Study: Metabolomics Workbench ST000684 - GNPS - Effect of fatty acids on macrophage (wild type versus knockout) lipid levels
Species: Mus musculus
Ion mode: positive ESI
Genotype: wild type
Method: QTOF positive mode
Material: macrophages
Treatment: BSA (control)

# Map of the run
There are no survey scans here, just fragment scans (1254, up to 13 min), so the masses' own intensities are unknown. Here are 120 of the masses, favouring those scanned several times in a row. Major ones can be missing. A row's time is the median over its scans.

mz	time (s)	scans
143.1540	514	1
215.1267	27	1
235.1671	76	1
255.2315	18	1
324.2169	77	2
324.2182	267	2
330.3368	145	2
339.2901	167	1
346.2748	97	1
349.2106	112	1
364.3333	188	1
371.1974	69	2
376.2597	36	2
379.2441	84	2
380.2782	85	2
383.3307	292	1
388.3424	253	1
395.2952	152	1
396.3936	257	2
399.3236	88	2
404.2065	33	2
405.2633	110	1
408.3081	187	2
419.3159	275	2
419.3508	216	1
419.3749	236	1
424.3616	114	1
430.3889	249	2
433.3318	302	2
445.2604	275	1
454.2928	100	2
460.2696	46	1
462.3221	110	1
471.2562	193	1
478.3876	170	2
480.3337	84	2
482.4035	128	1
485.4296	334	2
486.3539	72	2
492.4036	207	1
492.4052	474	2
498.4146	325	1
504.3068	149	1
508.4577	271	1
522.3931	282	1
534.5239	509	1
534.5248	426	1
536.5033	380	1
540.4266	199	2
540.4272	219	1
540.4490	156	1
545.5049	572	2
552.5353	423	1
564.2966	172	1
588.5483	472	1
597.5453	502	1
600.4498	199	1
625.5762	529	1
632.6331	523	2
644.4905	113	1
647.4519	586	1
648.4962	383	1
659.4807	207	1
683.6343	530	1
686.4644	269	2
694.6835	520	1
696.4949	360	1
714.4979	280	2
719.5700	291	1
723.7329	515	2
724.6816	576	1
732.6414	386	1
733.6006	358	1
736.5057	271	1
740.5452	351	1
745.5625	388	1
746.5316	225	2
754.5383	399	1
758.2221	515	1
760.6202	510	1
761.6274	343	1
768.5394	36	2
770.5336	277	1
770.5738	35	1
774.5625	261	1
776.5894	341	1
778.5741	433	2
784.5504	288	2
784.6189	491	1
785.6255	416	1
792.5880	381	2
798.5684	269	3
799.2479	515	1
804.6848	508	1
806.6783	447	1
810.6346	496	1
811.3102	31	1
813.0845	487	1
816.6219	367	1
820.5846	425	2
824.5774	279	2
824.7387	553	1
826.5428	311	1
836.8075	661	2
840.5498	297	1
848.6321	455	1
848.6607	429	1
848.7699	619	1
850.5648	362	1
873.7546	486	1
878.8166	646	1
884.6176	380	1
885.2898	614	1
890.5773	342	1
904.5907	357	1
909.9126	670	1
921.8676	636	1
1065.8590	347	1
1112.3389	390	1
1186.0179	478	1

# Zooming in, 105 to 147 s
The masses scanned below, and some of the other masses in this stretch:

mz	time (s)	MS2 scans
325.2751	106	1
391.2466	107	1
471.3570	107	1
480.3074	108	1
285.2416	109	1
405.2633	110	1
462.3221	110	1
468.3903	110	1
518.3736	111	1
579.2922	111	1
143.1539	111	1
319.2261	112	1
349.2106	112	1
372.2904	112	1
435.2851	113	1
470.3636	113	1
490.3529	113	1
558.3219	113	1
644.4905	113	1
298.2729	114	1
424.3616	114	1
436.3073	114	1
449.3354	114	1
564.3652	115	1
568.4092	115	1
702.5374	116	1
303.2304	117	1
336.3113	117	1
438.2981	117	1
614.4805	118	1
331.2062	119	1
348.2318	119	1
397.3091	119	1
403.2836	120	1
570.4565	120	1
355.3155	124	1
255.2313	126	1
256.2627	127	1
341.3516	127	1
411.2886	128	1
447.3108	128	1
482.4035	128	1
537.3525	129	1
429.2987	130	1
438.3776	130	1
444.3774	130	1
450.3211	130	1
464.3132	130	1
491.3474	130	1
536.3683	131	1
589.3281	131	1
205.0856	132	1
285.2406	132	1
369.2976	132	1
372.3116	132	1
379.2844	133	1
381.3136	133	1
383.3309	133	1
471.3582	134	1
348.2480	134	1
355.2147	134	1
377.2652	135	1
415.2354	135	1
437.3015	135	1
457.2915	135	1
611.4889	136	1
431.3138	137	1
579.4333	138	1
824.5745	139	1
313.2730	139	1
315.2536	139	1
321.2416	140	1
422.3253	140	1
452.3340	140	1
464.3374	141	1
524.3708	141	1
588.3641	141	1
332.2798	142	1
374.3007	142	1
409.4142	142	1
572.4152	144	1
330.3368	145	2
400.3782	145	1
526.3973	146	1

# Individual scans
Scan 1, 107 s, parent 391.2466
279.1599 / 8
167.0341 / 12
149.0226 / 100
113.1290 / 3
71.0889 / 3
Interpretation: Candidate ion formulas, none certain: C23H35O5+ 0.49.

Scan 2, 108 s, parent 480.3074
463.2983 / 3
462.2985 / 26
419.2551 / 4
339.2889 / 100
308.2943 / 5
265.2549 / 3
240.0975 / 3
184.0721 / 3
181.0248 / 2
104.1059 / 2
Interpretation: LPE 18:1, C23H46NO7P, [M+H]+; lysophosphatidylethanolamine by its class-specific fragments.
Peak assignments: m/z 462.2985 C23H45NO6P+ | m/z 419.2551 C21H40O6P+ | m/z 339.2889 C21H39O3+ | m/z 308.2943 C20H38NO+

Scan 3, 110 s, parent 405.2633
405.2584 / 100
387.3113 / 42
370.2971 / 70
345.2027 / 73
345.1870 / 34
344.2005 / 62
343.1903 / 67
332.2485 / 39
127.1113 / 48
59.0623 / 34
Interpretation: No confident match or formula.

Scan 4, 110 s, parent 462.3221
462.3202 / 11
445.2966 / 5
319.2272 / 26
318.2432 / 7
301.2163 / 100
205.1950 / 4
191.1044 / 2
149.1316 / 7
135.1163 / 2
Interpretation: The ion is C27H44NO5+. Confidence 0.99.
Peak assignments: m/z 462.3202 C27H44NO5+ (precursor) | m/z 445.2966 C27H41O5+ | m/z 319.2272 C20H31O3+ | m/z 318.2432 C20H32NO2+ | m/z 301.2163 C20H29O2+ | m/z 149.1316 C11H17+

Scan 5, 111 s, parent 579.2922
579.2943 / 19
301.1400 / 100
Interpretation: The ion is C32H44NaO8+. Confidence 0.92.
Peak assignments: m/z 579.2943 C32H44NaO8+ (precursor) | m/z 301.1400 C16H22NaO4+

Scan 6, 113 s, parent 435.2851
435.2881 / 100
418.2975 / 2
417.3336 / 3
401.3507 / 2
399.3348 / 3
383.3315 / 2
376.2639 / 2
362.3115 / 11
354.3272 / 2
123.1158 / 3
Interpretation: Tentative composition C27H40NaO3+. This ion alone may not settle the call.

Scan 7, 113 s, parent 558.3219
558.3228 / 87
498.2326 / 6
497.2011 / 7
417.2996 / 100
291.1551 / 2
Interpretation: Tentative composition C28H49NO8P+. This scan alone may not settle the call. Confidence 0.69.
Peak assignments: m/z 558.3228 C28H49NO8P+ (precursor) | m/z 417.2996 C26H41O4+

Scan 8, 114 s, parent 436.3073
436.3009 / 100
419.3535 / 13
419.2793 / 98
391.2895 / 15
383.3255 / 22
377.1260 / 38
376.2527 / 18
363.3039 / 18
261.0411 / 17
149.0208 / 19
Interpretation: Losses from the precursor: NH3 to 419.2793.

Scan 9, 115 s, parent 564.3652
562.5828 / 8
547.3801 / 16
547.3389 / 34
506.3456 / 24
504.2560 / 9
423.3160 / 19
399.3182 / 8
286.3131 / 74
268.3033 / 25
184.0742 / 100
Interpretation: Tentative composition C28H55NO8P+.

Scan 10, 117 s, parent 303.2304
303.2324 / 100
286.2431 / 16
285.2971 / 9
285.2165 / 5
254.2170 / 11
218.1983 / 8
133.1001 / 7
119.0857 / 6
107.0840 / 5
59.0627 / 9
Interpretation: Tentative composition C20H31O2+. This scan alone may not settle the call.

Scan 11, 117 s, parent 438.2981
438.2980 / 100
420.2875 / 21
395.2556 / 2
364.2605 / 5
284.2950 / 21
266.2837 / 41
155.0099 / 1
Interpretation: LPE O-16:1, C21H44NO6P, [M+H]+ (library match). The chain is known only by its carbons and double bonds. (ether lysophosphatidylethanolamine).
Peak assignments: m/z 438.2980 C21H45NO6P+ (precursor) | m/z 420.2875 C21H43NO5P+ | m/z 364.2605 C18H39NO4P+ | m/z 284.2950 C18H38NO+ | m/z 266.2837 C18H36N+ | m/z 155.0099 C3H8O5P+

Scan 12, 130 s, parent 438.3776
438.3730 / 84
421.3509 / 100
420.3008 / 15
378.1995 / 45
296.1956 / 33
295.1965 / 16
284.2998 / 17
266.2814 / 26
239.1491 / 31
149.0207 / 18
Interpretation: Ion C23H52NO6+, likely [M+NH4]+ of C23H48O6; structure open.

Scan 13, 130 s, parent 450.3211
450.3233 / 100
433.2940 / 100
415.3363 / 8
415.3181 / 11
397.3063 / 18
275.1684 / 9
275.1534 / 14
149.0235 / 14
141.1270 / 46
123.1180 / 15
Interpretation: Tentative composition C26H44NO5+. Confidence 0.80.
Peak assignments: m/z 450.3233 C26H44NO5+ (precursor) | m/z 433.2940 C26H41O5+ | m/z 275.1534 C16H21NO3+• | m/z 149.0235 C8H5O3+ | m/z 141.1270 C9H17O+

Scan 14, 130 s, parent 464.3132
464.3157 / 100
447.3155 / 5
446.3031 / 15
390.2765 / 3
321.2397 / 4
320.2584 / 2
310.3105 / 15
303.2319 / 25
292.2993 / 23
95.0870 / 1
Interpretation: Tentatively the lipid LPE O-18:2 (C23H46NO6P, [M+H]+). Confidence 0.54.
Peak assignments: m/z 464.3157 C23H47NO6P+ (precursor) | m/z 446.3031 C23H45NO5P+ | m/z 390.2765 C20H41NO4P+ | m/z 321.2397 C20H33O3+ | m/z 320.2584 C20H34NO2+ | m/z 310.3105 C20H40NO+ | m/z 303.2319 C20H31O2+ | m/z 292.2993 C20H38N+

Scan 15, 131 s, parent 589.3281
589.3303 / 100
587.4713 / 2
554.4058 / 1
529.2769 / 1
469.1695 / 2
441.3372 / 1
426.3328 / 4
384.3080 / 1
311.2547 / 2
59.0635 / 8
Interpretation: Tentative composition C35H45N2O6+. This ion alone may not settle the call.

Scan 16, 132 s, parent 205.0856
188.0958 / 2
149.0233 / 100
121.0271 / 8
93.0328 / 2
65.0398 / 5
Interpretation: The ion is C12H13O3+. Confidence 1.00. Class: Benzene and substituted derivatives.
Peak assignments: m/z 149.0233 C8H5O3+ | m/z 121.0271 C7H5O2+

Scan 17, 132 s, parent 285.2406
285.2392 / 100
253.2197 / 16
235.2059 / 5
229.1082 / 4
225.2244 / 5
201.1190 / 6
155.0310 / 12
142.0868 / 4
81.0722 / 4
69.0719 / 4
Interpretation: Unassigned.

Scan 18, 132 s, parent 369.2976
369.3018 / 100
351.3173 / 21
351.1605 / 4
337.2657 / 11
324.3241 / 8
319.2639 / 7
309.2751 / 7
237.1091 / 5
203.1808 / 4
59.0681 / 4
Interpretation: Losses from the precursor: C2H4O2 to 309.2751.

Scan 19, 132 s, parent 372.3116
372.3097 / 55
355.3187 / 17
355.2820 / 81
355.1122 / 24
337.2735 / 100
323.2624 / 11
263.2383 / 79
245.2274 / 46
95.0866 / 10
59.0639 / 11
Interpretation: [M+NH4]+ of MG 18:2, C21H38O4. Confidence 0.94.
Peak assignments: m/z 372.3097 C21H42NO4+ (precursor) | m/z 355.2820 C21H39O4+ | m/z 337.2735 C21H37O3+ | m/z 263.2383 C18H31O+ | m/z 245.2274 C18H29+ | m/z 95.0866 C7H11+

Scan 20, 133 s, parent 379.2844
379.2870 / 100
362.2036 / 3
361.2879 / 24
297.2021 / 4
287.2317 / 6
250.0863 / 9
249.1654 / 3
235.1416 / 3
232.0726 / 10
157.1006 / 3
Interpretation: Tentative composition C23H39O4+.

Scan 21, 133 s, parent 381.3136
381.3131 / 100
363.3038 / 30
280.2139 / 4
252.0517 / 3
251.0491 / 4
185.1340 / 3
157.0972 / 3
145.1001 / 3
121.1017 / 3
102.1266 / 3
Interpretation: Tentative composition C27H41O+. This scan alone may not settle the call. Confidence 0.88.
Structure candidates for C27H40O [M+H]+, most likely first: CC#CCCCC(C)C1CCC2C3=CC=C4CC(O)CCC4(C)C3CCC21C: 0.08 | CC(=CCCC(C)C1CCC2C3=CC=C4CCCCC4(C)C3=CCC21C)CO: 0.08 | CC(CO)CC=CC(C)C1CCC2C3=CC=C4CCCCC4(C)C3=CCC21C: 0.06 | Phycomysterol A, C=C(CCC(C)C1CCC2c3ccc4c(c3CCC21C)CCC(O)C4)C(C)C: 0.06 | CC(C)CC=CC(C)C1CCC2C3=CC=C4CC(O)CCC4(C)C3=CCC21C: 0.05 | something else: 0.67
Peak assignments: m/z 381.3131 C27H41O+ (precursor) | m/z 363.3038 C27H39+ | m/z 145.1001 C11H13+ | m/z 121.1017 C9H13+

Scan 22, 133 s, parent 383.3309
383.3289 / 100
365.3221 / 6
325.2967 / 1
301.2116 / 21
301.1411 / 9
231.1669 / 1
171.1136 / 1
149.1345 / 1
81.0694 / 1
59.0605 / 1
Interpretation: Losses from the precursor: H2O to 365.3221. Small ions: 81.0694 C6H9+, 59.0605 C2H7N2+.

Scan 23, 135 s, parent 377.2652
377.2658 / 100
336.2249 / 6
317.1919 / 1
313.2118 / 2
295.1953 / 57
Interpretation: Comes out with scan 19, and together they fit one molecule, C21H38O4, as [M+NH4]+ there and [M+Na]+ here. So this ion is probably C21H38NaO4+.

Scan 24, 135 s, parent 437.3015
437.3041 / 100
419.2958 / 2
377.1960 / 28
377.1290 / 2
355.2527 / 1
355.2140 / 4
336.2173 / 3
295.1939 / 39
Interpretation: Tentative composition C27H42NaO3+. This ion alone may not settle the call.

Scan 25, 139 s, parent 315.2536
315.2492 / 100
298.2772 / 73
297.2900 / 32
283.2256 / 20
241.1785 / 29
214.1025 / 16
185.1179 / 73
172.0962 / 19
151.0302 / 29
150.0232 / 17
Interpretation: Losses from the precursor: CH4O to 283.2256.

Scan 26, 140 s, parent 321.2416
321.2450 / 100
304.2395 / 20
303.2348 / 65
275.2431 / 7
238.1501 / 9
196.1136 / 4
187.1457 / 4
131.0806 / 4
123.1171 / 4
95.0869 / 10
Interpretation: Small ions: 123.1171 C9H15+.

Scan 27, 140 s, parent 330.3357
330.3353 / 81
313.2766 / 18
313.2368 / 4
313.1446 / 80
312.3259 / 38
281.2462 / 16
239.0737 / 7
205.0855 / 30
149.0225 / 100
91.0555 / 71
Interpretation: Tentative composition C20H44NO2+. Some main peaks are unassigned, so the spectrum may be mixed.

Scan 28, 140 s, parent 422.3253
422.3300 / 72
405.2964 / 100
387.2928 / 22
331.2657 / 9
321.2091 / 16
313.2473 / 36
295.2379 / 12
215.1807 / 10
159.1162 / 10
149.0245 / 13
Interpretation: Losses from the precursor: NH3 to 405.2964. Small ions: 159.1162 C12H15+.

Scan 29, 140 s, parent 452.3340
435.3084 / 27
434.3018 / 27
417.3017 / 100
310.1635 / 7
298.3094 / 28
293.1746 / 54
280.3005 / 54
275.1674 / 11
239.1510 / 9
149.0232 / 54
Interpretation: Losses from the precursor: NH3 to 435.3084.

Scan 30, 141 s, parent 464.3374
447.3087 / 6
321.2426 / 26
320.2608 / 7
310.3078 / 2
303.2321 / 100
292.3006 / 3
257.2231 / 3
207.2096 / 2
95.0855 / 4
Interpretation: The ion is C27H46NO5+. Confidence 0.99.
Structure candidates for C27H42O5 [M+NH4]+, most likely first: CC(C)CCCC(C)C1CCC2C(=CC(=O)OC3(C)CCC(O)CC3=O)C(=O)CCC21C: 0.18 | something else: 0.82
Peak assignments: m/z 447.3087 C27H43O5+ | m/z 321.2426 C20H33O3+ | m/z 303.2321 C20H31O2+ | m/z 95.0855 C7H11+

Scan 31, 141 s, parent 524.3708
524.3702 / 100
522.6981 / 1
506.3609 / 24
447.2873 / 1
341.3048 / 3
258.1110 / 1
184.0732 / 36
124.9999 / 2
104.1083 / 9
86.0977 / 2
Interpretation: LPC 18:0, C26H54NO7P, [M+H]+; lysophosphatidylcholine by its class-specific fragments. Branching and the place of the chain on the backbone are not determined.
Peak assignments: m/z 524.3702 C26H55NO7P+ (precursor) | m/z 506.3609 C26H53NO6P+ | m/z 341.3048 C21H41O3+ | m/z 184.0732 C5H15NO4P+ | m/z 124.9999 C2H6O4P+

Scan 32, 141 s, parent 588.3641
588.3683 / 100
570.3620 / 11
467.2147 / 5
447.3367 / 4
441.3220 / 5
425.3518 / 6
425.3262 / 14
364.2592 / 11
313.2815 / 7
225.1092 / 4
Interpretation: Unassigned.

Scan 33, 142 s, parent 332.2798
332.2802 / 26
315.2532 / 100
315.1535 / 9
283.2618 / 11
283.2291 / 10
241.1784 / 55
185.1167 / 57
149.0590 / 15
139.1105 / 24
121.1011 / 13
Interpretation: [M+NH4]+ of C18H34O4, probably Dibutyl sebacate, CCCCOC(=O)CCCCCCCCC(=O)OCCCC.

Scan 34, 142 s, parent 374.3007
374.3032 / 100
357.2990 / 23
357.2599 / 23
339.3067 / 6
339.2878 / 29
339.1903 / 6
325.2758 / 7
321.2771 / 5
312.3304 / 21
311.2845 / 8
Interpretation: No confident match or formula.

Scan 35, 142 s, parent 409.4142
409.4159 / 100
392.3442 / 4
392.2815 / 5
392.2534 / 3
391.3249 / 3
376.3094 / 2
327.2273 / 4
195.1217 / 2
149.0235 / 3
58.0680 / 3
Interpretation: No confident match or formula.

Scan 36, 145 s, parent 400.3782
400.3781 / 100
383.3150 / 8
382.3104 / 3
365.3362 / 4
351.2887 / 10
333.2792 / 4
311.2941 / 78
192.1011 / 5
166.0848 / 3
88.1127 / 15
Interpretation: Tentative composition C24H50NO3+. Confidence 0.75.
Structure candidates, most likely first: 2-hydroxyethyl-dimethyl-(2-octadecanoyloxyethyl)azanium, CCCCCCCCCCCCCCCCCC(=O)OCC[N+](C)(C)CCO as [M]+: 0.10 | 23-oxotetracosanoic acid, CC(=O)CCCCCCCCCCCCCCCCCCCCCC(=O)O as [M+NH4]+: 0.04 | something else: 0.86
Peak assignments: m/z 400.3781 C24H50NO3+ (precursor) | m/z 311.2941 C20H39O2+ | m/z 88.1127 C5H14N+

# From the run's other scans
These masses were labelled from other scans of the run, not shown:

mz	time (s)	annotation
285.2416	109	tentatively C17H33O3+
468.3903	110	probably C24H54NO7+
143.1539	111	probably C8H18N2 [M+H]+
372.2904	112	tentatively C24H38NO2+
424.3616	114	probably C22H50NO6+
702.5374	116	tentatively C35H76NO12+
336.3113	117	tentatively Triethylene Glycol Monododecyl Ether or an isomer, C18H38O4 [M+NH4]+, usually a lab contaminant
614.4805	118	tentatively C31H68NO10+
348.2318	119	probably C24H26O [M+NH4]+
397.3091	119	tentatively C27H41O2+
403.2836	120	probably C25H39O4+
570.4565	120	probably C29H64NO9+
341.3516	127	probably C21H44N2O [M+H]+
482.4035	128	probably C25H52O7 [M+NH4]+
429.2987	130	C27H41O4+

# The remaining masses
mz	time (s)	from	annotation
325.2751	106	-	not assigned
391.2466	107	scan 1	not assigned
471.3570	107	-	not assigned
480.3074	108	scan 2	LPE 18:1, C23H46NO7P [M+H]+
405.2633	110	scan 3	not assigned
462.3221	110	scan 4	C27H44NO5+
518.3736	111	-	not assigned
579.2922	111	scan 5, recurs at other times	C32H44NaO8+ (perhaps background, or a peak's tail)
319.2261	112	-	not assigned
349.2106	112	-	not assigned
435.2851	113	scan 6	tentatively C27H40NaO3+
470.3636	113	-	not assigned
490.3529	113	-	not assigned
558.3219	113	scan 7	tentatively C28H49NO8P+
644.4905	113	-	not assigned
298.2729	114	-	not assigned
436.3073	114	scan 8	not assigned
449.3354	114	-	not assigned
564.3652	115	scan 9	tentatively C28H55NO8P+
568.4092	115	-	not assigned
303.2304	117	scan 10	tentatively C20H31O2+
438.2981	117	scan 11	putatively LPE O-16:1, C21H44NO6P [M+H]+
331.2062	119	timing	probably [M+H]+ of the molecule that gives 348.2318 (C24H26O)
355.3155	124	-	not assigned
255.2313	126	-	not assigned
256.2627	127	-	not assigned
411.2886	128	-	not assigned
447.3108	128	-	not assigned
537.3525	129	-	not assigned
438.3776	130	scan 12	probably C23H48O6 [M+NH4]+
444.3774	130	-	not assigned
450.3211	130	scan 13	tentatively C26H44NO5+
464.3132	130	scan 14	tentatively LPE O-18:2, C23H46NO6P [M+H]+
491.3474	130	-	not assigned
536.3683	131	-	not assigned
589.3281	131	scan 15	tentatively C35H45N2O6+
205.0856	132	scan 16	C12H13O3+
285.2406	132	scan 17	not assigned
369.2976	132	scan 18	not assigned
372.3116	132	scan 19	MG 18:2, C21H38O4 [M+NH4]+
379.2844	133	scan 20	tentatively C23H39O4+
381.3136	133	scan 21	tentatively C27H41O+
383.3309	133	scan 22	not assigned
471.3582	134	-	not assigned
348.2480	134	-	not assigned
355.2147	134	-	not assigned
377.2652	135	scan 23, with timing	probably [M+Na]+ of the molecule that gives 372.3116 (MG 18:2)
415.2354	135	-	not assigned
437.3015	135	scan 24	tentatively C27H42NaO3+
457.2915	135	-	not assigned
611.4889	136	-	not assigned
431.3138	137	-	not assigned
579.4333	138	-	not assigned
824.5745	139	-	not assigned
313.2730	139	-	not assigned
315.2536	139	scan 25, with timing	probably [M+H]+ of the molecule that gives 332.2798 (likely Dibutyl sebacate), usually a lab contaminant
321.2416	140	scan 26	not assigned
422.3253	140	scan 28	not assigned
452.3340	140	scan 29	not assigned
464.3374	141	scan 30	C27H46NO5+
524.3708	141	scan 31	LPC 18:0, C26H54NO7P [M+H]+
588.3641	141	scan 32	not assigned
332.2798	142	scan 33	likely Dibutyl sebacate, C18H34O4 [M+NH4]+, usually a lab contaminant
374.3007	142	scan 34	not assigned
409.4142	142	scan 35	not assigned
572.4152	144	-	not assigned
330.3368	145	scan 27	tentatively C20H44NO2+ (the spectrum may be mixed)
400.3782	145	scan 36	tentatively C24H50NO3+
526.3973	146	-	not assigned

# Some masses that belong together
- At 119 s, 2 masses probably come from one molecule, C24H26O: 348.2318 [M+NH4]+ and 331.2062 [M+H]+.
- At 132 s, 2 masses probably come from one molecule, MG 18:2 (C21H38O4): 372.3116 [M+NH4]+ and 377.2652 [M+Na]+.
- At 142 s, 2 masses probably come from one molecule, likely Dibutyl sebacate (C18H34O4), usually a lab contaminant: 332.2798 [M+NH4]+ and 315.2536 [M+H]+.